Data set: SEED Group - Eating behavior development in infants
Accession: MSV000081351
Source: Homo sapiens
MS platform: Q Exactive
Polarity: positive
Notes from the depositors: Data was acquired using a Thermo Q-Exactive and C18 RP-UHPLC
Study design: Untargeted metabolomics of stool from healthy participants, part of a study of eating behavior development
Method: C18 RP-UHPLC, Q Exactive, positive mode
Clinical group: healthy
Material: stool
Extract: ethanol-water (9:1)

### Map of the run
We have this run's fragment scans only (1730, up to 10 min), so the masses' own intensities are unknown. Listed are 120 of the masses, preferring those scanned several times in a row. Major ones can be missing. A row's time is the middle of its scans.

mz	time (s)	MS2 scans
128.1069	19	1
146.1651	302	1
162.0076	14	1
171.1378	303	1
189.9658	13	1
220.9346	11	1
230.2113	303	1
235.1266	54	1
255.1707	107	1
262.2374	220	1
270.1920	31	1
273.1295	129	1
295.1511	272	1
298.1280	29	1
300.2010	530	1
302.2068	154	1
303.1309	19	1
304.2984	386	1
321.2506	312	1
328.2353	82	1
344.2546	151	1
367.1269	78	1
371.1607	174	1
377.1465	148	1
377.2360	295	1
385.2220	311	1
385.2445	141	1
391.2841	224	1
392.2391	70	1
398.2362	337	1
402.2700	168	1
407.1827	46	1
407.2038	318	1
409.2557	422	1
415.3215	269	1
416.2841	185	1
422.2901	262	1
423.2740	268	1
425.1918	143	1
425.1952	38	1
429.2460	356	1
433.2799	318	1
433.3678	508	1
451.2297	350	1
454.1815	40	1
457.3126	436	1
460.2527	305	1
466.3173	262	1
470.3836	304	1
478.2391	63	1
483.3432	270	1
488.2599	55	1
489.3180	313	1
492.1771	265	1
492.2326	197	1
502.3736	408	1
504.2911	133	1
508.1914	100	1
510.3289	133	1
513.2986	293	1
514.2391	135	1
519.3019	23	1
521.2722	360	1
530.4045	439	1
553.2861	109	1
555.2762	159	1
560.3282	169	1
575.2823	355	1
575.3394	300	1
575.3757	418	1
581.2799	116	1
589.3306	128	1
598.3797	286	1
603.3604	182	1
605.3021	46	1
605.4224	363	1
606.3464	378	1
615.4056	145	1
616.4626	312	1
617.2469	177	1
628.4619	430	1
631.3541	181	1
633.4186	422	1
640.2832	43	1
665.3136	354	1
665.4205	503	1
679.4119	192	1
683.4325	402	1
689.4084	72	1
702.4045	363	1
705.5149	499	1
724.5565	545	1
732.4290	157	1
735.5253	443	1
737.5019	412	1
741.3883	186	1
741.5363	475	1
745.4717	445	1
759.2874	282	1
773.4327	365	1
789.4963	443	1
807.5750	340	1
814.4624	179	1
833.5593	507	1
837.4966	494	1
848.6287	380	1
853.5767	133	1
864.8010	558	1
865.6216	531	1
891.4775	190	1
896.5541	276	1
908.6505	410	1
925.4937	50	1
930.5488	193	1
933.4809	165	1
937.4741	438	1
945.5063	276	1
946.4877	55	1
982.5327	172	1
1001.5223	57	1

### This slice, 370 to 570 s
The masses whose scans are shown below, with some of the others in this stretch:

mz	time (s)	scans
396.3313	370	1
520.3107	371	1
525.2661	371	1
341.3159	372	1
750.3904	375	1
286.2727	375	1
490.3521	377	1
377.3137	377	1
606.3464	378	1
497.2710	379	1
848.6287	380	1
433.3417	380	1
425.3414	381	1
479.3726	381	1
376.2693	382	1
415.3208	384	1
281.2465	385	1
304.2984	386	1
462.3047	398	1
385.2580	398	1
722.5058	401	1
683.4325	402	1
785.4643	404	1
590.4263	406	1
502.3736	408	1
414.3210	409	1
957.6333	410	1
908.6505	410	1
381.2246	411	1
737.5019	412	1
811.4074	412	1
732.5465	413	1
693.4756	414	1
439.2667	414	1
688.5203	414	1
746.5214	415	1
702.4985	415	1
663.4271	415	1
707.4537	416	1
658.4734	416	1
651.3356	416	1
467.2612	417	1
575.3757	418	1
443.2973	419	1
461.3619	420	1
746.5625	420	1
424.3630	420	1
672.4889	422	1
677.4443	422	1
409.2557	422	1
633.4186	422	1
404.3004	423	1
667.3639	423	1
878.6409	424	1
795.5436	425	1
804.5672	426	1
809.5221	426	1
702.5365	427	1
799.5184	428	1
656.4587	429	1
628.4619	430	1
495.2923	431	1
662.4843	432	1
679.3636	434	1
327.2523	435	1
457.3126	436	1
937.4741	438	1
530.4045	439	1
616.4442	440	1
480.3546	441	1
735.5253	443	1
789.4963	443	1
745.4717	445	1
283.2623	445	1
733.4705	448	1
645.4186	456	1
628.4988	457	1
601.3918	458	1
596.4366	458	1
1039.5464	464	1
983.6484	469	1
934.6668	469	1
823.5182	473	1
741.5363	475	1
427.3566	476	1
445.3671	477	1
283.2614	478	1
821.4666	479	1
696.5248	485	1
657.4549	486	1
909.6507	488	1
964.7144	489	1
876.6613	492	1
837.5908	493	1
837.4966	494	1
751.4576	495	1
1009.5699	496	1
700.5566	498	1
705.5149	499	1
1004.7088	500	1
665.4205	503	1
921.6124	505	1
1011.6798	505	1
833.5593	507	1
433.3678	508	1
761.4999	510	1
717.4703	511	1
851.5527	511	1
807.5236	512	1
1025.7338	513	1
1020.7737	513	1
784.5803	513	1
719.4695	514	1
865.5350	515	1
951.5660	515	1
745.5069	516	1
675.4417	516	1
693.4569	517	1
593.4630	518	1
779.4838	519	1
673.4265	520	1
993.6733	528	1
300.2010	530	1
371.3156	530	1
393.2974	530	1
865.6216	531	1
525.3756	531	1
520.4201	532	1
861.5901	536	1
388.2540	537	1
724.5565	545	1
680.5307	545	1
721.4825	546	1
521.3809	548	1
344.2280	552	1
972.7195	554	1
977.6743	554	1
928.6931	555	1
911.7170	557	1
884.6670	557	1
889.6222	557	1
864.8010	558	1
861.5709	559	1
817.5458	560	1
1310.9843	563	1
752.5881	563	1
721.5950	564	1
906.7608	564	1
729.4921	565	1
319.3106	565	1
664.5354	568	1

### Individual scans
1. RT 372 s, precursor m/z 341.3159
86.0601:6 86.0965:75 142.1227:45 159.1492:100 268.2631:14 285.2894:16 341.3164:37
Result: Ion C20H41N2O2+, likely [M+H]+ of C20H40N2O2; structure open. Class: Carboximidic acids and derivatives.
Peak assignments: 341.3164 = C20H41N2O2+ (precursor); 285.2894 = C17H37N2O+ loss of C3H4O; 268.2631 = C17H34NO+ loss of C3H7NO; 159.1492 = C8H19N2O+; 142.1227 = C8H16NO+; 86.0965 = C5H12N+; 86.0601 = C4H8NO+
Structure candidates for C20H40N2O2 [M+H]+, most likely first: CCCCCCCCCCCC(=O)NCCCCCNC(=O)CC (in silico) (13%); something else (87%)

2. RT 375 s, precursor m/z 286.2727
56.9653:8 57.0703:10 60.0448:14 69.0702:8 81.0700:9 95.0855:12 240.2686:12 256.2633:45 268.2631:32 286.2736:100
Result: Ion formula C17H36NO2+; adduct and structure open. Class: Organooxygen compounds.
Peak assignments: 286.2736 = C17H36NO2+ (precursor); 268.2631 = C17H34NO+ loss of H2O; 256.2633 = C16H34NO+ loss of CH2O; 240.2686 = C16H34N+ loss of CH2O2; 95.0855 = C7H11+; 81.0700 = C6H9+; 69.0702 = C5H9+; 60.0448 = C2H6NO+; 57.0703 = C4H9+

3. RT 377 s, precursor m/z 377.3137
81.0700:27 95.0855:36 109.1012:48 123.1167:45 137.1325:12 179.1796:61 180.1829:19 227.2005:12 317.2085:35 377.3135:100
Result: Ion C21H42N2NaO2+, likely [M+Na]+ of C21H42N2O2; structure open. Another ion of the same compound would help confirm this.
Peak assignments: 377.3135 = C21H42N2NaO2+ (precursor); 227.2005 = C14H27O2+; 179.1796 = C13H23+; 137.1325 = C10H17+; 123.1167 = C9H15+; 109.1012 = C8H13+; 95.0855 = C7H11+; 81.0700 = C6H9+

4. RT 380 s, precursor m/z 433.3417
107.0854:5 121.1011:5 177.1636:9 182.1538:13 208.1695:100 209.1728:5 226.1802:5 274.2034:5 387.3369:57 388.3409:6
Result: Ion C26H45N2O3+, likely [M+H]+ of C26H44N2O3; structure open.
Peak assignments: 387.3369 = C25H43N2O+ loss of CH2O2; 226.1802 = C13H24NO2+; 208.1695 = C13H22NO+; 182.1538 = C11H20NO+; 177.1636 = C13H21+; 121.1011 = C9H13+; 107.0854 = C8H11+

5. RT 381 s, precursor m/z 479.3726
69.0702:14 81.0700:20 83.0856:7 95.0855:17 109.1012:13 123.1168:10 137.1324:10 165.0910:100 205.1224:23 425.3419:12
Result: Ion C29H51O5+, likely [M+H]+ of C29H50O5; structure open. Class: Prenol lipids.
Peak assignments: 425.3419 = C29H45O2+ loss of 3 H2O; 205.1224 = C13H17O2+; 165.0910 = C10H13O2+; 137.1324 = C10H17+; 123.1168 = C9H15+; 109.1012 = C8H13+; 95.0855 = C7H11+; 83.0856 = C6H11+; 81.0700 = C6H9+; 69.0702 = C5H9+

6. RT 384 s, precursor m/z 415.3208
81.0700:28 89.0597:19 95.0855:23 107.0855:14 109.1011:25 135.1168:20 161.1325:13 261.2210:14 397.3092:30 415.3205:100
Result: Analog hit: cholestan-6-oxo-3,5-diol (LMST01010126) | CC(C)CCCC(C)C1CCC2C3CC(=O)C4(O)CC(O)CCC4(C)C3CCC12C | [M+H-H2O]+ | delta +13.9793 | +O -H2. That gives C27H43O3+. The link is tentative.
Peak assignments: 415.3205 = C27H43O3+ (precursor); 397.3092 = C27H41O2+ loss of H2O; 161.1325 = C12H17+; 135.1168 = C10H15+; 109.1011 = C8H13+; 107.0855 = C8H11+; 95.0855 = C7H11+; 81.0700 = C6H9+

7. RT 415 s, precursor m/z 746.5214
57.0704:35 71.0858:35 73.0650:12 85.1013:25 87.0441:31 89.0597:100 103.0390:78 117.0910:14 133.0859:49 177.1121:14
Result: Ion C36H76NO14+, likely [M+NH4]+ of C36H72O14; structure open. Class: Carboxylic acids and derivatives.
Peak assignments: 177.1121 = C8H17O4+; 117.0910 = C6H13O2+; 103.0390 = C4H7O3+; 89.0597 = C4H9O2+; 87.0441 = C4H7O2+; 85.1013 = C6H13+; 73.0650 = C4H9O+; 71.0858 = C5H11+; 57.0704 = C4H9+
Structure candidates for C36H72O14 [M+NH4]+, most likely first: CCCCCCCCCCCCOCCOCCOCCOCCOCCOCCOCCOCCOCCOCCOCCOCC(=O)O (49%); CCCCCCCCCCCCOCCOCCOC(=O)COCCOCCOCCOCCOCCOCCOCCOCCOCCO (in silico) (4%); something else (47%)

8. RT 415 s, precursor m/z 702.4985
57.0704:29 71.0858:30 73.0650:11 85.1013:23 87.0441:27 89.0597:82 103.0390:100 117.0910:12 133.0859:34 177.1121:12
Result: [M+NH4]+ of C34H68O13; a weak lead is CCCCCCCCCCCCOCCOCCOCCOCCOCCOCCOCCOCCOCCOCCOCC(=O)O or something close to it.
Peak assignments: 177.1121 = C8H17O4+; 117.0910 = C6H13O2+; 103.0390 = C4H7O3+; 89.0597 = C4H9O2+; 87.0441 = C4H7O2+; 85.1013 = C6H13+; 73.0650 = C4H9O+; 71.0858 = C5H11+; 57.0704 = C4H9+

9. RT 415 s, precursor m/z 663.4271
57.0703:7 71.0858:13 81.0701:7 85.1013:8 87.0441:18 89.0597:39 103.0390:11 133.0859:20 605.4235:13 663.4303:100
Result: Ion C32H64NaO12+, likely [M+Na]+ of C32H64O12; structure open. Class: Carboxylic acids and derivatives. Another ion of the same compound would help confirm this.
Peak assignments: 663.4303 = C32H64NaO12+ (precursor); 103.0390 = C4H7O3+; 89.0597 = C4H9O2+; 87.0441 = C4H7O2+; 85.1013 = C6H13+; 81.0701 = C6H9+; 71.0858 = C5H11+; 57.0703 = C4H9+

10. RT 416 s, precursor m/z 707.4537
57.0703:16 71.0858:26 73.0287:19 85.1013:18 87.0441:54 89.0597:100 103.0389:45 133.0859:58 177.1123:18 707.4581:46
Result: Appears at about the same time as scan 8, and the two masses fit one molecule, C34H68O13, as [M+NH4]+ there and [M+Na]+ here. The ion is then C34H68NaO13+.
Peak assignments: 707.4581 = C34H68NaO13+ (precursor); 177.1123 = C8H17O4+; 103.0389 = C4H7O3+; 89.0597 = C4H9O2+; 87.0441 = C4H7O2+; 85.1013 = C6H13+; 73.0287 = C3H5O2+; 71.0858 = C5H11+; 57.0703 = C4H9+

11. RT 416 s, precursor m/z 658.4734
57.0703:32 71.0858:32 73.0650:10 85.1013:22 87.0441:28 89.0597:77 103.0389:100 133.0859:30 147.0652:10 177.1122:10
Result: Appears at about the same time as scan 9, and together they fit one molecule, C32H64O12, as [M+Na]+ there and [M+NH4]+ here. [M+NH4]+ of C32H64O12; a weak lead is CCCCCCCCCCCCOCCOCCOCCOCCOCCOCCOCCOCCOCCOCC(=O)O or something close to it. Class: Carboxylic acids and derivatives.
Peak assignments: 177.1122 = C8H17O4+; 147.0652 = C6H11O4+; 103.0389 = C4H7O3+; 89.0597 = C4H9O2+; 87.0441 = C4H7O2+; 85.1013 = C6H13+; 73.0650 = C4H9O+; 71.0858 = C5H11+; 57.0703 = C4H9+

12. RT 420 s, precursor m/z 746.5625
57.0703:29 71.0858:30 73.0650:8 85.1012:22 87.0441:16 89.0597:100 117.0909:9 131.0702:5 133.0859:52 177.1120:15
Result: Ion C37H80NO13+, likely [M+NH4]+ of C37H76O13; structure open. Class: Organooxygen compounds.
Peak assignments: 177.1120 = C8H17O4+; 131.0702 = C6H11O3+; 117.0909 = C6H13O2+; 89.0597 = C4H9O2+; 87.0441 = C4H7O2+; 85.1012 = C6H13+; 73.0650 = C4H9O+; 71.0858 = C5H11+; 57.0703 = C4H9+

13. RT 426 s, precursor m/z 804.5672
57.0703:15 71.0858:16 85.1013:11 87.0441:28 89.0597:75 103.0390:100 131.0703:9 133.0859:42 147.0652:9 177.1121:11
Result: Ion C39H82NO15+, likely [M+NH4]+ of C39H78O15; structure open. Class: Carboxylic acids and derivatives.
Peak assignments: 177.1121 = C8H17O4+; 147.0652 = C6H11O4+; 131.0703 = C6H11O3+; 103.0390 = C4H7O3+; 89.0597 = C4H9O2+; 87.0441 = C4H7O2+; 85.1013 = C6H13+; 71.0858 = C5H11+; 57.0703 = C4H9+
Structure candidates for C39H78O15 [M+NH4]+, most likely first: CCCCCCCCCCCCCOCCOCCOCCOCCOCCOCCOCCOCCOCCOCCOCCOCCOCC(=O)O (44%); CCCCCCCCCCCCCOC(=O)COCCOCCOCCOCCOCCOCCOCCOCCOCCOCCOCCOCCO (in silico) (3%); CCCCCCCCCCCCOCCOCCOCCOCCOCCOCCOCCOCCOCCOCCOCCOCCOCC(=O)OC (3%); something else (50%)

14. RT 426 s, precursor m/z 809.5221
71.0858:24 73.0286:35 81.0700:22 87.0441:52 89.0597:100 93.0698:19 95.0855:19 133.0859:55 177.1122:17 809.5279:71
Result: Appears at about the same time as scan 13, and together they fit one molecule, C39H78O15, as [M+NH4]+ there and [M+Na]+ here. [M+Na]+ of C39H78O15; a weak lead is CCCCCCCCCCCCCOCCOCCOCCOCCOCCOCCOCCOCCOCCOCCOCCOCCOCC(=O)O or something close to it. Class: Carboxylic acids and derivatives. Another ion of the same compound would help confirm this.
Peak assignments: 809.5279 = C39H78NaO15+ (precursor); 177.1122 = C8H17O4+; 95.0855 = C7H11+; 93.0698 = C7H9+; 89.0597 = C4H9O2+; 87.0441 = C4H7O2+; 81.0700 = C6H9+; 73.0286 = C3H5O2+; 71.0858 = C5H11+

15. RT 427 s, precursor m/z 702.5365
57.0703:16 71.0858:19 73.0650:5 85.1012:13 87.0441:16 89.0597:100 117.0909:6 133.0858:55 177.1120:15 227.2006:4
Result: Ion C35H76NO12+, likely [M+NH4]+ of C35H72O12; structure open. Class: Organooxygen compounds.
Peak assignments: 227.2006 = C14H27O2+; 177.1120 = C8H17O4+; 117.0909 = C6H13O2+; 89.0597 = C4H9O2+; 87.0441 = C4H7O2+; 85.1012 = C6H13+; 73.0650 = C4H9O+; 71.0858 = C5H11+; 57.0703 = C4H9+

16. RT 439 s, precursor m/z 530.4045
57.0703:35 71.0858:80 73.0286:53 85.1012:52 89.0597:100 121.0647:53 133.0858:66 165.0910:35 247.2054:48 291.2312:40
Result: Ion C29H56NO7+, likely [M+NH4]+ of C29H52O7; structure open.
Peak assignments: 291.2312 = C19H31O2+; 247.2054 = C17H27O+; 165.0910 = C10H13O2+; 121.0647 = C8H9O+; 85.1012 = C6H13+; 73.0286 = C3H5O2+; 71.0858 = C5H11+; 57.0703 = C4H9+
Structure candidates for C29H52O7 [M+NH4]+, most likely first: CCCCCCCCCc1ccc(OCCOCCOCCOCCOCCOCCOCC)cc1 (6%); CCCCCCCCCCCc1ccc(OCCOCCOCCOCCOCCOCCO)cc1 (in silico) (5%); something else (89%)

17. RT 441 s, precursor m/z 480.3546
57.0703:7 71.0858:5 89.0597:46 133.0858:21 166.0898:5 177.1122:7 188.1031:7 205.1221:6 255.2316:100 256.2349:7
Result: Ion C24H50NO8+, likely [M+NH4]+ of C24H46O8; structure open. A better scan would help confirm this.
Peak assignments: 255.2316 = C16H31O2+; 205.1221 = C13H17O2+; 177.1122 = C8H17O4+; 89.0597 = C4H9O2+; 71.0858 = C5H11+; 57.0703 = C4H9+
Structure candidates for C24H46O8 [M+NH4]+, most likely first: CCCCCCCCCCCC(=O)OCCOCCOCCOCCOCCOC(C)=O (32%); CCCCCCCCCCCC(=O)OCCOCCOCCOCCOCCC(=O)OC (11%); something else (57%)

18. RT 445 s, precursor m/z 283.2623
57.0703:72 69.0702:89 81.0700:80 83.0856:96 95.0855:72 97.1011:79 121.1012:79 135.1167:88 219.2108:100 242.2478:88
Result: Tentative: FA 18:1 (C18H34O2, [M+H]+). Belongs to fatty acid.
Peak assignments: 219.2108 = C16H27+; 135.1167 = C10H15+; 121.1012 = C9H13+; 97.1011 = C7H13+; 95.0855 = C7H11+; 83.0856 = C6H11+; 81.0700 = C6H9+; 69.0702 = C5H9+; 57.0703 = C4H9+

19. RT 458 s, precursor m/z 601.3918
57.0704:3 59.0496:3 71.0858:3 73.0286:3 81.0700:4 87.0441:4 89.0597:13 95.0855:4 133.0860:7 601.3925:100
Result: Ion C30H58NaO10+, likely [M+Na]+ of C30H58O10; structure open. Another ion of the same compound would help confirm this.
Peak assignments: 601.3925 = C30H58NaO10+ (precursor); 95.0855 = C7H11+; 89.0597 = C4H9O2+; 87.0441 = C4H7O2+; 81.0700 = C6H9+; 73.0286 = C3H5O2+; 71.0858 = C5H11+; 59.0496 = C3H7O+; 57.0704 = C4H9+

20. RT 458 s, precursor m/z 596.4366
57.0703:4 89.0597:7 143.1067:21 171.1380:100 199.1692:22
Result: Comes out with scan 19, and the two masses fit one molecule, C30H58O10, as [M+Na]+ there and [M+NH4]+ here. [M+NH4]+ of C30H58O10; best candidate, uncertain: CCCCCCCC(=O)OCCOCCOCCOCCOCCOCCOCCOC(=O)CCCCCCC.
Peak assignments: 199.1692 = C12H23O2+; 171.1380 = C10H19O2+; 143.1067 = C8H15O2+; 89.0597 = C4H9O2+; 57.0703 = C4H9+
Structure candidates for C30H58O10 [M+NH4]+, most likely first: CCCCCCCC(=O)OCCOCCOCCOCCOCCOCCOCCOC(=O)CCCCCCC (53%); CCCCCCCCCC(=O)OCCOCCOCCOCCOCCOCCOCCOC(=O)CCCCC (22%); CCCCCCCC(=O)OCCOCCOCCOCCOCCOCCOCCOC(=O)C(CC)CCCC (4%); something else (21%)

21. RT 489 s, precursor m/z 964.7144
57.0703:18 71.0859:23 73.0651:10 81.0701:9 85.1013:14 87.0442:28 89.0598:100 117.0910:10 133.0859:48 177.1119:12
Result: Ion C48H102NO17+, likely [M+NH4]+ of C48H98O17; structure open.
Peak assignments: 177.1119 = C8H17O4+; 117.0910 = C6H13O2+; 89.0598 = C4H9O2+; 87.0442 = C4H7O2+; 85.1013 = C6H13+; 81.0701 = C6H9+; 73.0651 = C4H9O+; 71.0859 = C5H11+; 57.0703 = C4H9+

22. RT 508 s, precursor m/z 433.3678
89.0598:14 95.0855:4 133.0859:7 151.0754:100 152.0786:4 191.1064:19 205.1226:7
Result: Ion formula C28H49O3+; adduct and structure open. Class: Prenol lipids.
Peak assignments: 205.1226 = C13H17O2+; 191.1064 = C12H15O2+; 151.0754 = C9H11O2+; 95.0855 = C7H11+

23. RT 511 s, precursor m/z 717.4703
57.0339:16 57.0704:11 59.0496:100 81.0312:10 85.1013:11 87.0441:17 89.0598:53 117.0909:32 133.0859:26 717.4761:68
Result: [M+Na]+ of C36H70O12; a weak lead is CCCCCCCCCCCCCCCCCC(=O)OCCOCCOCCOCCOCCOCCOCCOCCOCC(=O)O or something close to it.
Peak assignments: 717.4761 = C36H70NaO12+ (precursor); 117.0909 = C6H13O2+; 89.0598 = C4H9O2+; 87.0441 = C4H7O2+; 85.1013 = C6H13+; 81.0312 = C3H6NaO+; 59.0496 = C3H7O+; 57.0704 = C4H9+; 57.0339 = C3H5O+

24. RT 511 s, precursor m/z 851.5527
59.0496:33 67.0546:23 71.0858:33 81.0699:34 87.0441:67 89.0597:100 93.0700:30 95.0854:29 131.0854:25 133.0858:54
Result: Ion formula probably C42H84KO14+. Another ion of the same compound would help confirm this.
Peak assignments: 131.0854 = C10H11+; 95.0854 = C7H11+; 93.0700 = C7H9+; 89.0597 = C4H9O2+; 87.0441 = C4H7O2+; 81.0699 = C6H9+; 71.0858 = C5H11+; 67.0546 = C5H7+; 59.0496 = C3H7O+

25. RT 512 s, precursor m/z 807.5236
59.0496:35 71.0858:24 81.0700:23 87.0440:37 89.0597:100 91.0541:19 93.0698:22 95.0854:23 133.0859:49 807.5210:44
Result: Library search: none. No confident formula. Low-mass fragments fit 95.0854 C7H11+, 93.0698 C7H9+, 91.0541 C7H7+, 89.0597 C4H9O2+, 87.0440 C4H7O2+, 81.0700 C6H9+, 71.0858 C5H11+, 59.0496 C3H7O+. Often a marker: 91.0541 (benzyl or tropylium), 89.0597 (polyethylene glycol unit); isomers are possible.

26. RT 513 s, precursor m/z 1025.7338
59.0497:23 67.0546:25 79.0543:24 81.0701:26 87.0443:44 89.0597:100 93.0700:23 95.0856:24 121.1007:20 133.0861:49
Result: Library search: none. No confident formula. Low-mass fragments fit 121.1007 C9H13+, 95.0856 C7H11+, 93.0700 C7H9+, 89.0597 C4H9O2+, 87.0443 C4H7O2+, 81.0701 C6H9+, 79.0543 C6H7+, 67.0546 C5H7+, 59.0497 C3H7O+. Often a marker: 89.0597 (polyethylene glycol unit); isomers are possible.

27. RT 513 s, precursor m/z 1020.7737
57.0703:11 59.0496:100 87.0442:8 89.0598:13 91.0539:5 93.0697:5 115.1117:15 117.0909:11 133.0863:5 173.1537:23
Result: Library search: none. No confident formula. Low-mass fragments fit 115.1117 C7H15O+, 93.0697 C7H9+, 89.0598 C4H9O2+, 87.0442 C4H7O2+, 59.0496 C3H7O+, 57.0703 C4H9+.

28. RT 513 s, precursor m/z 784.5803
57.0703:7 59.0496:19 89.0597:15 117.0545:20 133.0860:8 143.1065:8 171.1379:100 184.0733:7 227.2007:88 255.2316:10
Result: Ion C40H82NO13+, likely [M+NH4]+ of C40H78O13; structure open. A better scan would help confirm this.
Peak assignments: 255.2316 = C16H31O2+; 227.2007 = C14H27O2+; 171.1379 = C10H19O2+; 143.1065 = C8H15O2+; 117.0545 = C5H9O3+; 89.0597 = C4H9O2+; 59.0496 = C3H7O+; 57.0703 = C4H9+
Structure candidates for C40H78O13 [M+NH4]+, most likely first: CCCCCCCCCCCCCC(=O)OCCOCCOCCOCCOCCOCCOCCOCCOCCOCCOC(=O)CCCCC (in silico) (16%); something else (84%)

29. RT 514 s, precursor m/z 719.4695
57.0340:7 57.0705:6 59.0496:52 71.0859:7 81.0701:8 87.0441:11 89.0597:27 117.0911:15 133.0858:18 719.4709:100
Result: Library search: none. Ranked ion formulas (unconfirmed): C36H67N2O12+ 0.08. Low-mass fragments fit 117.0911 C6H13O2+, 89.0597 C4H9O2+, 87.0441 C4H7O2+, 81.0701 C6H9+, 71.0859 C5H11+, 59.0496 C3H7O+, 57.0705 C4H9+, 57.0340 C3H5O+. Often a marker: 89.0597 (polyethylene glycol unit); isomers are possible.

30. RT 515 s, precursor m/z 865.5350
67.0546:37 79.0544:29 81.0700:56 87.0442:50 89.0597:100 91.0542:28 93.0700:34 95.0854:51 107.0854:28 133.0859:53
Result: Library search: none. No confident formula. Low-mass fragments fit 107.0854 C8H11+, 95.0854 C7H11+, 93.0700 C7H9+, 91.0542 C7H7+, 89.0597 C4H9O2+, 87.0442 C4H7O2+, 81.0700 C6H9+, 79.0544 C6H7+, 67.0546 C5H7+. Often a marker: 91.0542 (benzyl or tropylium), 89.0597 (polyethylene glycol unit); isomers are possible.

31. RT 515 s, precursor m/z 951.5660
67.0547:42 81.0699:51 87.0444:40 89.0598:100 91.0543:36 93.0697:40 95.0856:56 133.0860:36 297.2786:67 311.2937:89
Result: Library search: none. No confident formula. Low-mass fragments fit 95.0856 C7H11+, 93.0697 C7H9+, 91.0543 C7H7+, 89.0598 C4H9O2+, 87.0444 C4H7O2+, 81.0699 C6H9+, 67.0547 C5H7+. Often a marker: 91.0543 (benzyl or tropylium), 89.0598 (polyethylene glycol unit); isomers are possible.

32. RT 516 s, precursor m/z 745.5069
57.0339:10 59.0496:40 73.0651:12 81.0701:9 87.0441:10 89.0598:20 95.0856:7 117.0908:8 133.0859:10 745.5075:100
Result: Ion C38H74NaO12+, likely [M+Na]+ of C38H74O12; structure open. Another ion of the same compound would help confirm this.
Peak assignments: 745.5075 = C38H74NaO12+ (precursor); 117.0908 = C6H13O2+; 95.0856 = C7H11+; 89.0598 = C4H9O2+; 87.0441 = C4H7O2+; 81.0701 = C6H9+; 73.0651 = C4H9O+; 59.0496 = C3H7O+; 57.0339 = C3H5O+

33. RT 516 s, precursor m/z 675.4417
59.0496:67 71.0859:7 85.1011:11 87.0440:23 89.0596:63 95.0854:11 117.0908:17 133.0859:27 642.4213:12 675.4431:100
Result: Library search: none. No confident formula. Low-mass fragments fit 95.0854 C7H11+, 89.0596 C4H9O2+, 87.0440 C4H7O2+, 85.1011 C6H13+, 71.0859 C5H11+, 59.0496 C3H7O+. Often a marker: 89.0596 (polyethylene glycol unit); isomers are possible.

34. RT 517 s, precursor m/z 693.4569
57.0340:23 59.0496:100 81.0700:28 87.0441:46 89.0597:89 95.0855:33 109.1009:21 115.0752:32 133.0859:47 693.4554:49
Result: Ion formula probably C37H66NaO10+. A better scan would help confirm this.
Peak assignments: 693.4554 = C37H66NaO10+ (precursor); 115.0752 = C6H11O2+; 109.1009 = C8H13+; 95.0855 = C7H11+; 87.0441 = C4H7O2+; 81.0700 = C6H9+; 59.0496 = C3H7O+; 57.0340 = C3H5O+

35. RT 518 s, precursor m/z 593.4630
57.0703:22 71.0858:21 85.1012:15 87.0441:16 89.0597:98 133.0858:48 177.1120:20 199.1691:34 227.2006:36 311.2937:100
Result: [M+H]+ of C32H64O9; a weak lead is CCCCCCCCCCCCCCCCCC(=O)OCCOCCOCCOCCOCCOCCOCCO or something close to it. A better scan would help confirm this.
Peak assignments: 311.2937 = C20H39O2+; 227.2006 = C14H27O2+; 199.1691 = C12H23O2+; 87.0441 = C4H7O2+; 85.1012 = C6H13+; 71.0858 = C5H11+; 57.0703 = C4H9+

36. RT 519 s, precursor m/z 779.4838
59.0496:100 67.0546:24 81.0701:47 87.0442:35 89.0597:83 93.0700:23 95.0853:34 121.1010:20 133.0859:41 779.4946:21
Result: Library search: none. No confident formula. Low-mass fragments fit 121.1010 C9H13+, 95.0853 C7H11+, 93.0700 C7H9+, 89.0597 C4H9O2+, 87.0442 C4H7O2+, 81.0701 C6H9+, 67.0546 C5H7+, 59.0496 C3H7O+. Often a marker: 89.0597 (polyethylene glycol unit); isomers are possible.

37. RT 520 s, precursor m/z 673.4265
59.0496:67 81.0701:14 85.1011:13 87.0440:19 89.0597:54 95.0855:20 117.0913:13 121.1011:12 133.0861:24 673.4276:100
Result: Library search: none. Ranked ion formulas (unconfirmed): C34H61N2O11+ 0.15. Low-mass fragments fit 121.1011 C9H13+, 117.0913 C6H13O2+, 95.0855 C7H11+, 89.0597 C4H9O2+, 87.0440 C4H7O2+, 85.1011 C6H13+, 81.0701 C6H9+, 59.0496 C3H7O+. Often a marker: 89.0597 (polyethylene glycol unit); isomers are possible.

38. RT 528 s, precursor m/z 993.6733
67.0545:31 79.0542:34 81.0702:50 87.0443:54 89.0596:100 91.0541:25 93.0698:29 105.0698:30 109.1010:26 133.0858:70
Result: Ion formula probably C50H98NaO17+. Another ion of the same compound would help confirm this.
Peak assignments: 109.1010 = C8H13+; 105.0698 = C8H9+; 93.0698 = C7H9+; 91.0541 = C7H7+; 89.0596 = C4H9O2+; 87.0443 = C4H7O2+; 81.0702 = C6H9+; 79.0542 = C6H7+; 67.0545 = C5H7+

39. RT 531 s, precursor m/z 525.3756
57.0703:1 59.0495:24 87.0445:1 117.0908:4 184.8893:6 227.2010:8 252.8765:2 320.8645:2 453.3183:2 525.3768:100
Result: [M+Na]+ of C28H54O7; a weak lead is CCCCCCCCCCCC(=O)OCCOCCOCCOCCOC(=O)CCCCCCC or something close to it. Another ion of the same compound would help confirm this.
Peak assignments: 525.3768 = C28H54NaO7+ (precursor); 453.3183 = C24H46NaO6+ loss of C4H8O; 227.2010 = C14H27O2+; 117.0908 = C6H13O2+; 87.0445 = C4H7O2+; 59.0495 = C3H7O+; 57.0703 = C4H9+

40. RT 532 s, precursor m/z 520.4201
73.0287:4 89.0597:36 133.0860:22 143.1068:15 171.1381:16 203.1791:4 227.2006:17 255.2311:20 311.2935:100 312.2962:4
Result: Elutes with scan 39, and together they fit one molecule, C28H54O7, as [M+Na]+ there and [M+NH4]+ here. That would make the ion C28H58NO7+.
Peak assignments: 311.2935 = C20H39O2+; 255.2311 = C16H31O2+; 227.2006 = C14H27O2+; 203.1791 = C15H23+; 171.1381 = C10H19O2+; 143.1068 = C8H15O2+; 73.0287 = C3H5O2+

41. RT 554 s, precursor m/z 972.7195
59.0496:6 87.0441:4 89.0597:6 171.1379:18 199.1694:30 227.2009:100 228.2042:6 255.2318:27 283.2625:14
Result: Ion C50H102NO16+, likely [M+NH4]+ of C50H98O16; structure open. Class: Glycerolipids. A better scan would help confirm this.
Peak assignments: 283.2625 = C18H35O2+; 255.2318 = C16H31O2+; 227.2009 = C14H27O2+; 199.1694 = C12H23O2+; 171.1379 = C10H19O2+; 89.0597 = C4H9O2+; 87.0441 = C4H7O2+; 59.0496 = C3H7O+

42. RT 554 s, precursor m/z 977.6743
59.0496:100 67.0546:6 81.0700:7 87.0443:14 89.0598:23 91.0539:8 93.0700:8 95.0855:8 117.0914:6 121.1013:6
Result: Appears at about the same time as scan 41, and the two masses fit one molecule, C50H98O16, as [M+NH4]+ there and [M+Na]+ here. The ion is then C50H98NaO16+.
Peak assignments: 121.1013 = C9H13+; 117.0914 = C6H13O2+; 95.0855 = C7H11+; 93.0700 = C7H9+; 91.0539 = C7H7+; 89.0598 = C4H9O2+; 87.0443 = C4H7O2+; 81.0700 = C6H9+; 67.0546 = C5H7+; 59.0496 = C3H7O+

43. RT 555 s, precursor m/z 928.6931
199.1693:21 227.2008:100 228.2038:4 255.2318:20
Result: [M+NH4]+ of C48H94O15; a weak lead is CCCCCCCCCCCC(=O)OCCOCCOCCOCCOCCOCCOCCOCCOCCOCCOCCOCCOC(=O)CCCCCCCCCCC or something close to it. Class: Glycerolipids.
Peak assignments: 255.2318 = C16H31O2+; 227.2008 = C14H27O2+; 199.1693 = C12H23O2+

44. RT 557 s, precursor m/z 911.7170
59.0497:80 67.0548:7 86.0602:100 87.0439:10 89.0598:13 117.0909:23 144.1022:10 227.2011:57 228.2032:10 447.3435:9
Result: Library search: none. No confident formula. Low-mass fragments fit 144.1022 C7H14NO2+, 89.0598 C4H9O2+, 87.0439 C4H7O2+, 86.0602 C4H8NO+, 67.0548 C5H7+, 59.0497 C3H7O+.

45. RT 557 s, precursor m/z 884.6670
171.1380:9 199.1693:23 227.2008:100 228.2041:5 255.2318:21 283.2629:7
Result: Ion C46H94NO14+, likely [M+NH4]+ of C46H90O14; structure open.
Peak assignments: 283.2629 = C18H35O2+; 255.2318 = C16H31O2+; 227.2008 = C14H27O2+; 199.1693 = C12H23O2+; 171.1380 = C10H19O2+

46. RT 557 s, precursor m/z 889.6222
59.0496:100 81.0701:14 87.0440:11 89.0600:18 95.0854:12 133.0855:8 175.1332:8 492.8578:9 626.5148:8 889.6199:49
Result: Appears at about the same time as scan 45, and together they fit one molecule, C46H90O14, as [M+NH4]+ there and [M+Na]+ here. [M+Na]+ of C46H90O14; a weak lead is CCCCCCCCCCCC(=O)OCCOCCOCCOCCOCCOCCOCCOCCOCCOCCOCCOC(=O)CCCCCCCCCCC or something close to it. Class: Glycerolipids. A better scan would help confirm this.
Peak assignments: 889.6199 = C46H90NaO14+ (precursor); 175.1332 = C9H19O3+; 95.0854 = C7H11+; 89.0600 = C4H9O2+; 87.0440 = C4H7O2+; 81.0701 = C6H9+; 59.0496 = C3H7O+

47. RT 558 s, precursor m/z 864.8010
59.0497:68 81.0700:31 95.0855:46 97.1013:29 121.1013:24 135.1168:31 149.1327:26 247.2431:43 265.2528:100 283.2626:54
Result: Ion formula probably C54H106NO6+.
Peak assignments: 283.2626 = C18H35O2+; 265.2528 = C18H33O+; 247.2431 = C18H31+; 149.1327 = C11H17+; 135.1168 = C10H15+; 121.1013 = C9H13+; 97.1013 = C7H13+; 95.0855 = C7H11+; 81.0700 = C6H9+; 59.0497 = C3H7O+

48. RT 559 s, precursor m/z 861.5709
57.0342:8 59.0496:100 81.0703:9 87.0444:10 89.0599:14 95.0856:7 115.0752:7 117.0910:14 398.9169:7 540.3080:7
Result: Ion formula probably C44H86KO13+. Another ion of the same compound would help confirm this.
Peak assignments: 117.0910 = C6H13O2+; 115.0752 = C6H11O2+; 95.0856 = C7H11+; 87.0444 = C4H7O2+; 81.0703 = C6H9+; 59.0496 = C3H7O+; 57.0342 = C3H5O+

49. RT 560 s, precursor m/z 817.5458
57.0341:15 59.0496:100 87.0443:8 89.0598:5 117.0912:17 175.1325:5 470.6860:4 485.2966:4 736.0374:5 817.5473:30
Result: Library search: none. No confident formula. Low-mass fragments fit 117.0912 C6H13O2+, 89.0598 C4H9O2+, 87.0443 C4H7O2+, 59.0496 C3H7O+, 57.0341 C3H5O+.

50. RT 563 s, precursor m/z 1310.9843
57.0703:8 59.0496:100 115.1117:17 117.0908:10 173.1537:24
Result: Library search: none. No confident formula. Low-mass fragments fit 59.0496 C3H7O+, 57.0703 C4H9+.

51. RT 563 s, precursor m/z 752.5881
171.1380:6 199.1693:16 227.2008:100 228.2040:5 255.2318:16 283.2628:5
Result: [M+NH4]+ of C40H78O11; a weak lead is CCCCCCCCCCCC(=O)OCCOCCOCCOCCOCCOCCOCCOCCOC(=O)CCCCCCCCCCC or something close to it. Class: Glycerolipids.
Peak assignments: 283.2628 = C18H35O2+; 255.2318 = C16H31O2+; 227.2008 = C14H27O2+; 199.1693 = C12H23O2+; 171.1380 = C10H19O2+

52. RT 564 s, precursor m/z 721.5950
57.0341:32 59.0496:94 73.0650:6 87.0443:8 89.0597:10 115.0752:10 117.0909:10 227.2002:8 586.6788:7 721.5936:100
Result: [M+Na]+ of C42H82O7; a weak lead is CCCCCCCCCCCCCCCCCC(=O)OCCOCCOCCOCCOC(=O)CCCCCCCCCCCCCCC or something close to it. Another ion of the same compound would help confirm this.
Peak assignments: 721.5936 = C42H82NaO7+ (precursor); 227.2002 = C14H27O2+; 117.0909 = C6H13O2+; 115.0752 = C6H11O2+; 87.0443 = C4H7O2+; 73.0650 = C4H9O+; 59.0496 = C3H7O+; 57.0341 = C3H5O+

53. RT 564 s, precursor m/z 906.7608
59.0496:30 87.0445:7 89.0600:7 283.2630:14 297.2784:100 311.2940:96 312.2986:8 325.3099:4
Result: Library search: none. No confident formula. Low-mass fragments fit 89.0600 C4H9O2+, 87.0445 C4H7O2+, 59.0496 C3H7O+.

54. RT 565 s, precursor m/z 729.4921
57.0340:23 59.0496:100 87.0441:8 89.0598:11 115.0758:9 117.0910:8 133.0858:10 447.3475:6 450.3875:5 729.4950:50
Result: Ion C38H74KO10+, likely [M+K]+ of C38H74O10; structure open. Another ion of the same compound would help confirm this.
Peak assignments: 729.4950 = C38H74KO10+ (precursor); 117.0910 = C6H13O2+; 115.0758 = C6H11O2+; 87.0441 = C4H7O2+; 59.0496 = C3H7O+; 57.0340 = C3H5O+

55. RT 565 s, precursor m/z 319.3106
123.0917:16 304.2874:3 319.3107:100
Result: Ion C21H39N2+, likely [M+H]+ of C21H38N2; structure open.
Peak assignments: 319.3107 = C21H39N2+ (precursor); 304.2874 = C20H36N2+•; 123.0917 = C7H11N2+

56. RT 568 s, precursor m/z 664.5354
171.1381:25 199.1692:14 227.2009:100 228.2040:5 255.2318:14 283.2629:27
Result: [M+NH4]+ of C36H70O9; a weak lead is CCCCCCCCCCCCCCCC(=O)OCCOCCOCCOCCOCCOCCOC(=O)CCCCCCC or something close to it.
Peak assignments: 283.2629 = C18H35O2+; 255.2318 = C16H31O2+; 227.2009 = C14H27O2+; 199.1692 = C12H23O2+; 171.1381 = C10H19O2+
Structure candidates for C36H70O9 [M+NH4]+, most likely first: CCCCCCCCCCCCCCCC(=O)OCCOCCOCCOCCOCCOCCOC(=O)CCCCCCC (29%); CCCCCCCCCCCC(=O)OCCOCCOCCOCCOCCOCCOC(=O)CCCCCCCCCCC (28%); CCCCCCCCCCCCCC(=O)OCCOCCOCCOCCOCCOCCOC(=O)CCCCCCCCC (in silico) (4%); something else (39%)

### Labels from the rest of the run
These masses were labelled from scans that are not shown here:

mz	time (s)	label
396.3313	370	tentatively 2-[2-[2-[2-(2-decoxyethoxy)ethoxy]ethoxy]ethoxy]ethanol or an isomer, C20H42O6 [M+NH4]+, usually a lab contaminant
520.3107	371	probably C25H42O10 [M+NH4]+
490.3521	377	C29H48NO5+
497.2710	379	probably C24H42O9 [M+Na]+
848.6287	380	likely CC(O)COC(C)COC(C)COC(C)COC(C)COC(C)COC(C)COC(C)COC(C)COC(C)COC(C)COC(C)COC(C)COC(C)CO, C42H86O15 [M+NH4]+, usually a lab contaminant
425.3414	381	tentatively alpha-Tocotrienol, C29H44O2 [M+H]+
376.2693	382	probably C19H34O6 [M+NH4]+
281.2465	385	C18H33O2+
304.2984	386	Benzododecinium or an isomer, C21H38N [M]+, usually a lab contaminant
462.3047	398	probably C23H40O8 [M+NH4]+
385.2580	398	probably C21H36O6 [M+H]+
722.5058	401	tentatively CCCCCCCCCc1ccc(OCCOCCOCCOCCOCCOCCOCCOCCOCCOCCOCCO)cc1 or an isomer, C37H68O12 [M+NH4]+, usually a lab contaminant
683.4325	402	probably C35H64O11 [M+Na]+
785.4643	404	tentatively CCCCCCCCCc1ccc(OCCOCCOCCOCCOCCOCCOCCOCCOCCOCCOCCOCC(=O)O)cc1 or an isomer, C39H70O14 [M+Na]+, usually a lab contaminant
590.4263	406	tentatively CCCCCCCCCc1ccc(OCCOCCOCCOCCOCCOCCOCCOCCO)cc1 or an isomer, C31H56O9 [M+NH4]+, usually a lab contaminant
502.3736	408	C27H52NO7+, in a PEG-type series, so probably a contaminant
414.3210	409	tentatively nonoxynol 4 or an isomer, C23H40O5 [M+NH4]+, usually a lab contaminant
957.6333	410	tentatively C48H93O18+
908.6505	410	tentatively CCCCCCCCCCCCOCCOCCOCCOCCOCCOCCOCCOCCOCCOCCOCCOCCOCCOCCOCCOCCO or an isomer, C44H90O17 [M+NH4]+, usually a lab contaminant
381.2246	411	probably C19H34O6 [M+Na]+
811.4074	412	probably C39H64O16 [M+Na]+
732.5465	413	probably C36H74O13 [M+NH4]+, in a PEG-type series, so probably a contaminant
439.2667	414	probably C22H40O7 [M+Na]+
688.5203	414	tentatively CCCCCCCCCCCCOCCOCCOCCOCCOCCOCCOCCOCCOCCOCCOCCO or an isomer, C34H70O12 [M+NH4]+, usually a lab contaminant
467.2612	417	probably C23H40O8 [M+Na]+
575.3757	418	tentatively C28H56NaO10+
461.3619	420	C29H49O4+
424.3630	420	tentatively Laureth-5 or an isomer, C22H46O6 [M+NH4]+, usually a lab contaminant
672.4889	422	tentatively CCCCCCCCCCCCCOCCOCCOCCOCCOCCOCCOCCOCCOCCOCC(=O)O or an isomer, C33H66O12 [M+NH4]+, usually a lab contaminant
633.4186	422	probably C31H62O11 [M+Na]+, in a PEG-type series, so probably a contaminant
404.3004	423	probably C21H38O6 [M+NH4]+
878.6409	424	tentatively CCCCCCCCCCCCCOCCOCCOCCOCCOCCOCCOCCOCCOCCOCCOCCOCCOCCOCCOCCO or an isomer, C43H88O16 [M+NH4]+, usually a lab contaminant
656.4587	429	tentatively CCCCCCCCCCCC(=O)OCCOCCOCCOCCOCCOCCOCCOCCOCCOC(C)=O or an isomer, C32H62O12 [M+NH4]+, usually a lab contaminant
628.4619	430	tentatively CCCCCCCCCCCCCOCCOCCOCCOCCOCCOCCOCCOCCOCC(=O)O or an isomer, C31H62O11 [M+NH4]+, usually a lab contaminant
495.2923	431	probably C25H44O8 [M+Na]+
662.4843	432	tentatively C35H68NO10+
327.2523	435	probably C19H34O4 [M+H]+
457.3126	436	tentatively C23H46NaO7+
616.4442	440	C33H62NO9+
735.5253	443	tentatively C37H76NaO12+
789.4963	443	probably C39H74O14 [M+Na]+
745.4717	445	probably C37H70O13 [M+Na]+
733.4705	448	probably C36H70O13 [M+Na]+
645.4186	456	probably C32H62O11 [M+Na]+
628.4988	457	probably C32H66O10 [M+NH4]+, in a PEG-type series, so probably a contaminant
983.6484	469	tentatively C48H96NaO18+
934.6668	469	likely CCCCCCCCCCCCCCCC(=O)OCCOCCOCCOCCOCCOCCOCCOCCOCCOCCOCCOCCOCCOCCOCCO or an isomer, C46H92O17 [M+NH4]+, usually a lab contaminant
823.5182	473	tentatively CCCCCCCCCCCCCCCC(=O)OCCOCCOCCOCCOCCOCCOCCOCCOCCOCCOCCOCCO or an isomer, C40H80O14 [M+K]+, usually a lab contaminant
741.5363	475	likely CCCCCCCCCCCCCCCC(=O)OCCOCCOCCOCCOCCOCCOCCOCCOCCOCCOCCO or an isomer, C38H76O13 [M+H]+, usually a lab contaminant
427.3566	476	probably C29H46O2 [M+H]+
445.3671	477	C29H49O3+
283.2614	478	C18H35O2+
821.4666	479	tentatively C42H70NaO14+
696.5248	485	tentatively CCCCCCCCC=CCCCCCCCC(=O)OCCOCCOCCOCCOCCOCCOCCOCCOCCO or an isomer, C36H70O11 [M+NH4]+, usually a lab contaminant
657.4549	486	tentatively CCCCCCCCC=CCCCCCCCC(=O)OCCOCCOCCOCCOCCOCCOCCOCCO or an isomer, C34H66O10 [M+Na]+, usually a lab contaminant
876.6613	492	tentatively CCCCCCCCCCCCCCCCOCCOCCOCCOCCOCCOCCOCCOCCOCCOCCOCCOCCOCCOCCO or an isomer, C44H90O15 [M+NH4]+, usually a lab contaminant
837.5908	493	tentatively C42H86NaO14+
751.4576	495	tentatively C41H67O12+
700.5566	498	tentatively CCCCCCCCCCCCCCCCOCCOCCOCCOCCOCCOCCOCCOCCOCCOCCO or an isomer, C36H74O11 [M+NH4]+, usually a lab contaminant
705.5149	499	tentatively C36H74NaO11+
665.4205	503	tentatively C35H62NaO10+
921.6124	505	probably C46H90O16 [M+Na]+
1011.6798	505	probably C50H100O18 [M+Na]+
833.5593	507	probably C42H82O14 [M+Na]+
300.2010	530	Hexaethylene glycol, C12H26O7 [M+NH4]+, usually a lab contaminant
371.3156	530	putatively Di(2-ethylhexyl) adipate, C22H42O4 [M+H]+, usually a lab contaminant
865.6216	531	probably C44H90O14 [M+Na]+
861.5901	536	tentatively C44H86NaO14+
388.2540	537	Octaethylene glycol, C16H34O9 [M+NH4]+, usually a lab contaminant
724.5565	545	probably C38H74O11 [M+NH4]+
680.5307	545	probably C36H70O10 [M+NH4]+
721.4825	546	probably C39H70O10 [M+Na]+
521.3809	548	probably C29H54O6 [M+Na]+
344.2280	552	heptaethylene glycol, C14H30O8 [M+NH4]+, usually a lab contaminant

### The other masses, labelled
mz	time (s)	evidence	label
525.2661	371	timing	probably [M+Na]+ of the molecule that gives 520.3107 (C25H42O10)
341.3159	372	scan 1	probably C20H40N2O2 [M+H]+
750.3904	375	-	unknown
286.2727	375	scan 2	C17H36NO2+
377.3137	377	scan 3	probably C21H42N2O2 [M+Na]+
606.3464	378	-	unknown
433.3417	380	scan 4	probably C26H44N2O3 [M+H]+
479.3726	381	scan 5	probably C29H50O5 [M+H]+
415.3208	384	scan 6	C27H43O3+
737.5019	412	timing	probably [M+Na]+ of the molecule that gives 732.5465 (C36H74O13), in a PEG-type series, so probably a contaminant
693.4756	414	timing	probably [M+Na]+ of the molecule that gives 688.5203 (C34H70O12), usually a lab contaminant
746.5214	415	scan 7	probably C36H72O14 [M+NH4]+
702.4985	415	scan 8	tentatively CCCCCCCCCCCCOCCOCCOCCOCCOCCOCCOCCOCCOCCOCCOCC(=O)O or an isomer, C34H68O13 [M+NH4]+, usually a lab contaminant
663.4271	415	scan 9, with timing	probably [M+Na]+ of the molecule that gives 658.4734 (C32H64O12), usually a lab contaminant
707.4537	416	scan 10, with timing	probably [M+Na]+ of the molecule that gives 702.4985 (C34H68O13), usually a lab contaminant
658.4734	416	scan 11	tentatively CCCCCCCCCCCCOCCOCCOCCOCCOCCOCCOCCOCCOCCOCC(=O)O or an isomer, C32H64O12 [M+NH4]+, usually a lab contaminant
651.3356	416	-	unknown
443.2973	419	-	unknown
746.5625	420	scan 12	probably C37H76O13 [M+NH4]+
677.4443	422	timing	probably [M+Na]+ of the molecule that gives 672.4889 (C33H66O12), usually a lab contaminant
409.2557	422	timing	probably [M+Na]+ of the molecule that gives 404.3004 (C21H38O6)
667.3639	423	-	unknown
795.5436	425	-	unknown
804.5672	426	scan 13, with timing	probably [M+NH4]+ of the molecule that gives 809.5221 (C39H78O15), usually a lab contaminant
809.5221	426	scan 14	tentatively CCCCCCCCCCCCCOCCOCCOCCOCCOCCOCCOCCOCCOCCOCCOCCOCCOCC(=O)O or an isomer, C39H78O15 [M+Na]+, usually a lab contaminant
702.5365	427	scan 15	probably C35H72O12 [M+NH4]+
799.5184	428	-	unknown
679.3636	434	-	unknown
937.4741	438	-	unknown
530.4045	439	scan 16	probably C29H52O7 [M+NH4]+
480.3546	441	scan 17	probably C24H46O8 [M+NH4]+
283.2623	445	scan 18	tentatively FA 18:1 or an isomer, C18H34O2 [M+H]+
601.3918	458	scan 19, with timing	probably [M+Na]+ of the molecule that gives 596.4366 (C30H58O10), usually a lab contaminant
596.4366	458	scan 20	tentatively CCCCCCCC(=O)OCCOCCOCCOCCOCCOCCOCCOC(=O)CCCCCCC, C30H58O10 [M+NH4]+, usually a lab contaminant
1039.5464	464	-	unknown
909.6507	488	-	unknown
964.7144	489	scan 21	probably C48H98O17 [M+NH4]+
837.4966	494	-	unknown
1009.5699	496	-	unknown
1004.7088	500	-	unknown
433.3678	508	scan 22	C28H49O3+
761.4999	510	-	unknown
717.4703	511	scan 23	tentatively CCCCCCCCCCCCCCCCCC(=O)OCCOCCOCCOCCOCCOCCOCCOCCOCC(=O)O or an isomer, C36H70O12 [M+Na]+, usually a lab contaminant
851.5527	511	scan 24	tentatively C42H84KO14+
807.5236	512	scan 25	unknown
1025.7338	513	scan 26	unknown
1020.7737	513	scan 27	unknown
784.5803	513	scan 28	probably C40H78O13 [M+NH4]+
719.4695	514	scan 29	unknown
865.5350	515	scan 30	unknown
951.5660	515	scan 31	unknown
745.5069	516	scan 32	probably C38H74O12 [M+Na]+
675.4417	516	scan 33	unknown
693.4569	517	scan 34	tentatively C37H66NaO10+
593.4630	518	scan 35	tentatively CCCCCCCCCCCCCCCCCC(=O)OCCOCCOCCOCCOCCOCCOCCO or an isomer, C32H64O9 [M+H]+, usually a lab contaminant
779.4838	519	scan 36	unknown
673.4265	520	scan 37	unknown
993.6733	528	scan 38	tentatively C50H98NaO17+
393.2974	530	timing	probably [M+Na]+ of the molecule that gives 371.3156 (putatively Di(2-ethylhexyl) adipate), usually a lab contaminant
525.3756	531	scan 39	tentatively CCCCCCCCCCCC(=O)OCCOCCOCCOCCOC(=O)CCCCCCC or an isomer, C28H54O7 [M+Na]+, usually a lab contaminant
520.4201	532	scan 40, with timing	probably [M+NH4]+ of the molecule that gives 525.3756 (tentatively CCCCCCCCCCCC(=O)OCCOCCOCCOCCOC(=O)CCCCCCC or an isomer), usually a lab contaminant
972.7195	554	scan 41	probably C50H98O16 [M+NH4]+
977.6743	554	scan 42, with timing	probably [M+Na]+ of the molecule that gives 972.7195 (C50H98O16)
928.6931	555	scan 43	tentatively CCCCCCCCCCCC(=O)OCCOCCOCCOCCOCCOCCOCCOCCOCCOCCOCCOCCOC(=O)CCCCCCCCCCC or an isomer, C48H94O15 [M+NH4]+, usually a lab contaminant
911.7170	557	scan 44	unknown
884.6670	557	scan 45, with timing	probably [M+NH4]+ of the molecule that gives 889.6222 (C46H90O14), usually a lab contaminant
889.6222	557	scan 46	tentatively CCCCCCCCCCCC(=O)OCCOCCOCCOCCOCCOCCOCCOCCOCCOCCOCCOC(=O)CCCCCCCCCCC or an isomer, C46H90O14 [M+Na]+, usually a lab contaminant
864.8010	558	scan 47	tentatively C54H106NO6+
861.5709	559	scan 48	tentatively C44H86KO13+
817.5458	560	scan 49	unknown
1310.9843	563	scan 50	unknown
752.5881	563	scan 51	tentatively CCCCCCCCCCCC(=O)OCCOCCOCCOCCOCCOCCOCCOCCOC(=O)CCCCCCCCCCC or an isomer, C40H78O11 [M+NH4]+, usually a lab contaminant
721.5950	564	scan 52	tentatively CCCCCCCCCCCCCCCCCC(=O)OCCOCCOCCOCCOC(=O)CCCCCCCCCCCCCCC or an isomer, C42H82O7 [M+Na]+, usually a lab contaminant
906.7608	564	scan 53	unknown
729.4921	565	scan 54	probably C38H74O10 [M+K]+
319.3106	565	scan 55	probably C21H38N2 [M+H]+
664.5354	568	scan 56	tentatively CCCCCCCCCCCCCCCC(=O)OCCOCCOCCOCCOCCOCCOC(=O)CCCCCCC or an isomer, C36H70O9 [M+NH4]+, usually a lab contaminant

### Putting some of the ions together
- At 371 s, 2 masses probably come from one molecule, C25H42O10: 520.3107 [M+NH4]+ and 525.2661 [M+Na]+.
- At 413 s, 2 masses probably come from one molecule, C36H74O13, in a PEG-type series, so probably a contaminant: 732.5465 [M+NH4]+ and 737.5019 [M+Na]+.
- At 414 s, 2 masses probably come from one molecule, tentatively CCCCCCCCCCCCOCCOCCOCCOCCOCCOCCOCCOCCOCCOCCOCCO or an isomer (C34H70O12), usually a lab contaminant: 688.5203 [M+NH4]+ and 693.4756 [M+Na]+.
- At 415 s, 2 masses probably come from one molecule, tentatively CCCCCCCCCCCCOCCOCCOCCOCCOCCOCCOCCOCCOCCOCCOCC(=O)O or an isomer (C34H68O13), usually a lab contaminant: 702.4985 [M+NH4]+ and 707.4537 [M+Na]+.
- At 416 s, 2 masses probably come from one molecule, tentatively CCCCCCCCCCCCOCCOCCOCCOCCOCCOCCOCCOCCOCCOCC(=O)O or an isomer (C32H64O12), usually a lab contaminant: 658.4734 [M+NH4]+ and 663.4271 [M+Na]+.
- At 422 s, 2 masses probably come from one molecule, tentatively CCCCCCCCCCCCCOCCOCCOCCOCCOCCOCCOCCOCCOCCOCC(=O)O or an isomer (C33H66O12), usually a lab contaminant: 672.4889 [M+NH4]+ and 677.4443 [M+Na]+.
- At 423 s, 2 masses probably come from one molecule, C21H38O6: 404.3004 [M+NH4]+ and 409.2557 [M+Na]+.
- At 426 s, 2 masses probably come from one molecule, tentatively CCCCCCCCCCCCCOCCOCCOCCOCCOCCOCCOCCOCCOCCOCCOCCOCCOCC(=O)O or an isomer (C39H78O15), usually a lab contaminant: 809.5221 [M+Na]+ and 804.5672 [M+NH4]+.
- At 458 s, 2 masses probably come from one molecule, tentatively CCCCCCCC(=O)OCCOCCOCCOCCOCCOCCOCCOC(=O)CCCCCCC (C30H58O10), usually a lab contaminant: 596.4366 [M+NH4]+ and 601.3918 [M+Na]+.
- At 530 s, 2 masses probably come from one molecule, putatively Di(2-ethylhexyl) adipate (C22H42O4), usually a lab contaminant: 371.3156 [M+H]+ and 393.2974 [M+Na]+.
- At 531 s, 2 masses probably come from one molecule, tentatively CCCCCCCCCCCC(=O)OCCOCCOCCOCCOC(=O)CCCCCCC or an isomer (C28H54O7), usually a lab contaminant: 525.3756 [M+Na]+ and 520.4201 [M+NH4]+.
- At 554 s, 2 masses probably come from one molecule, C50H98O16: 972.7195 [M+NH4]+ and 977.6743 [M+Na]+.
- At 557 s, 2 masses probably come from one molecule, tentatively CCCCCCCCCCCC(=O)OCCOCCOCCOCCOCCOCCOCCOCCOCCOCCOCCOC(=O)CCCCCCCCCCC or an isomer (C46H90O14), usually a lab contaminant: 889.6222 [M+Na]+ and 884.6670 [M+NH4]+.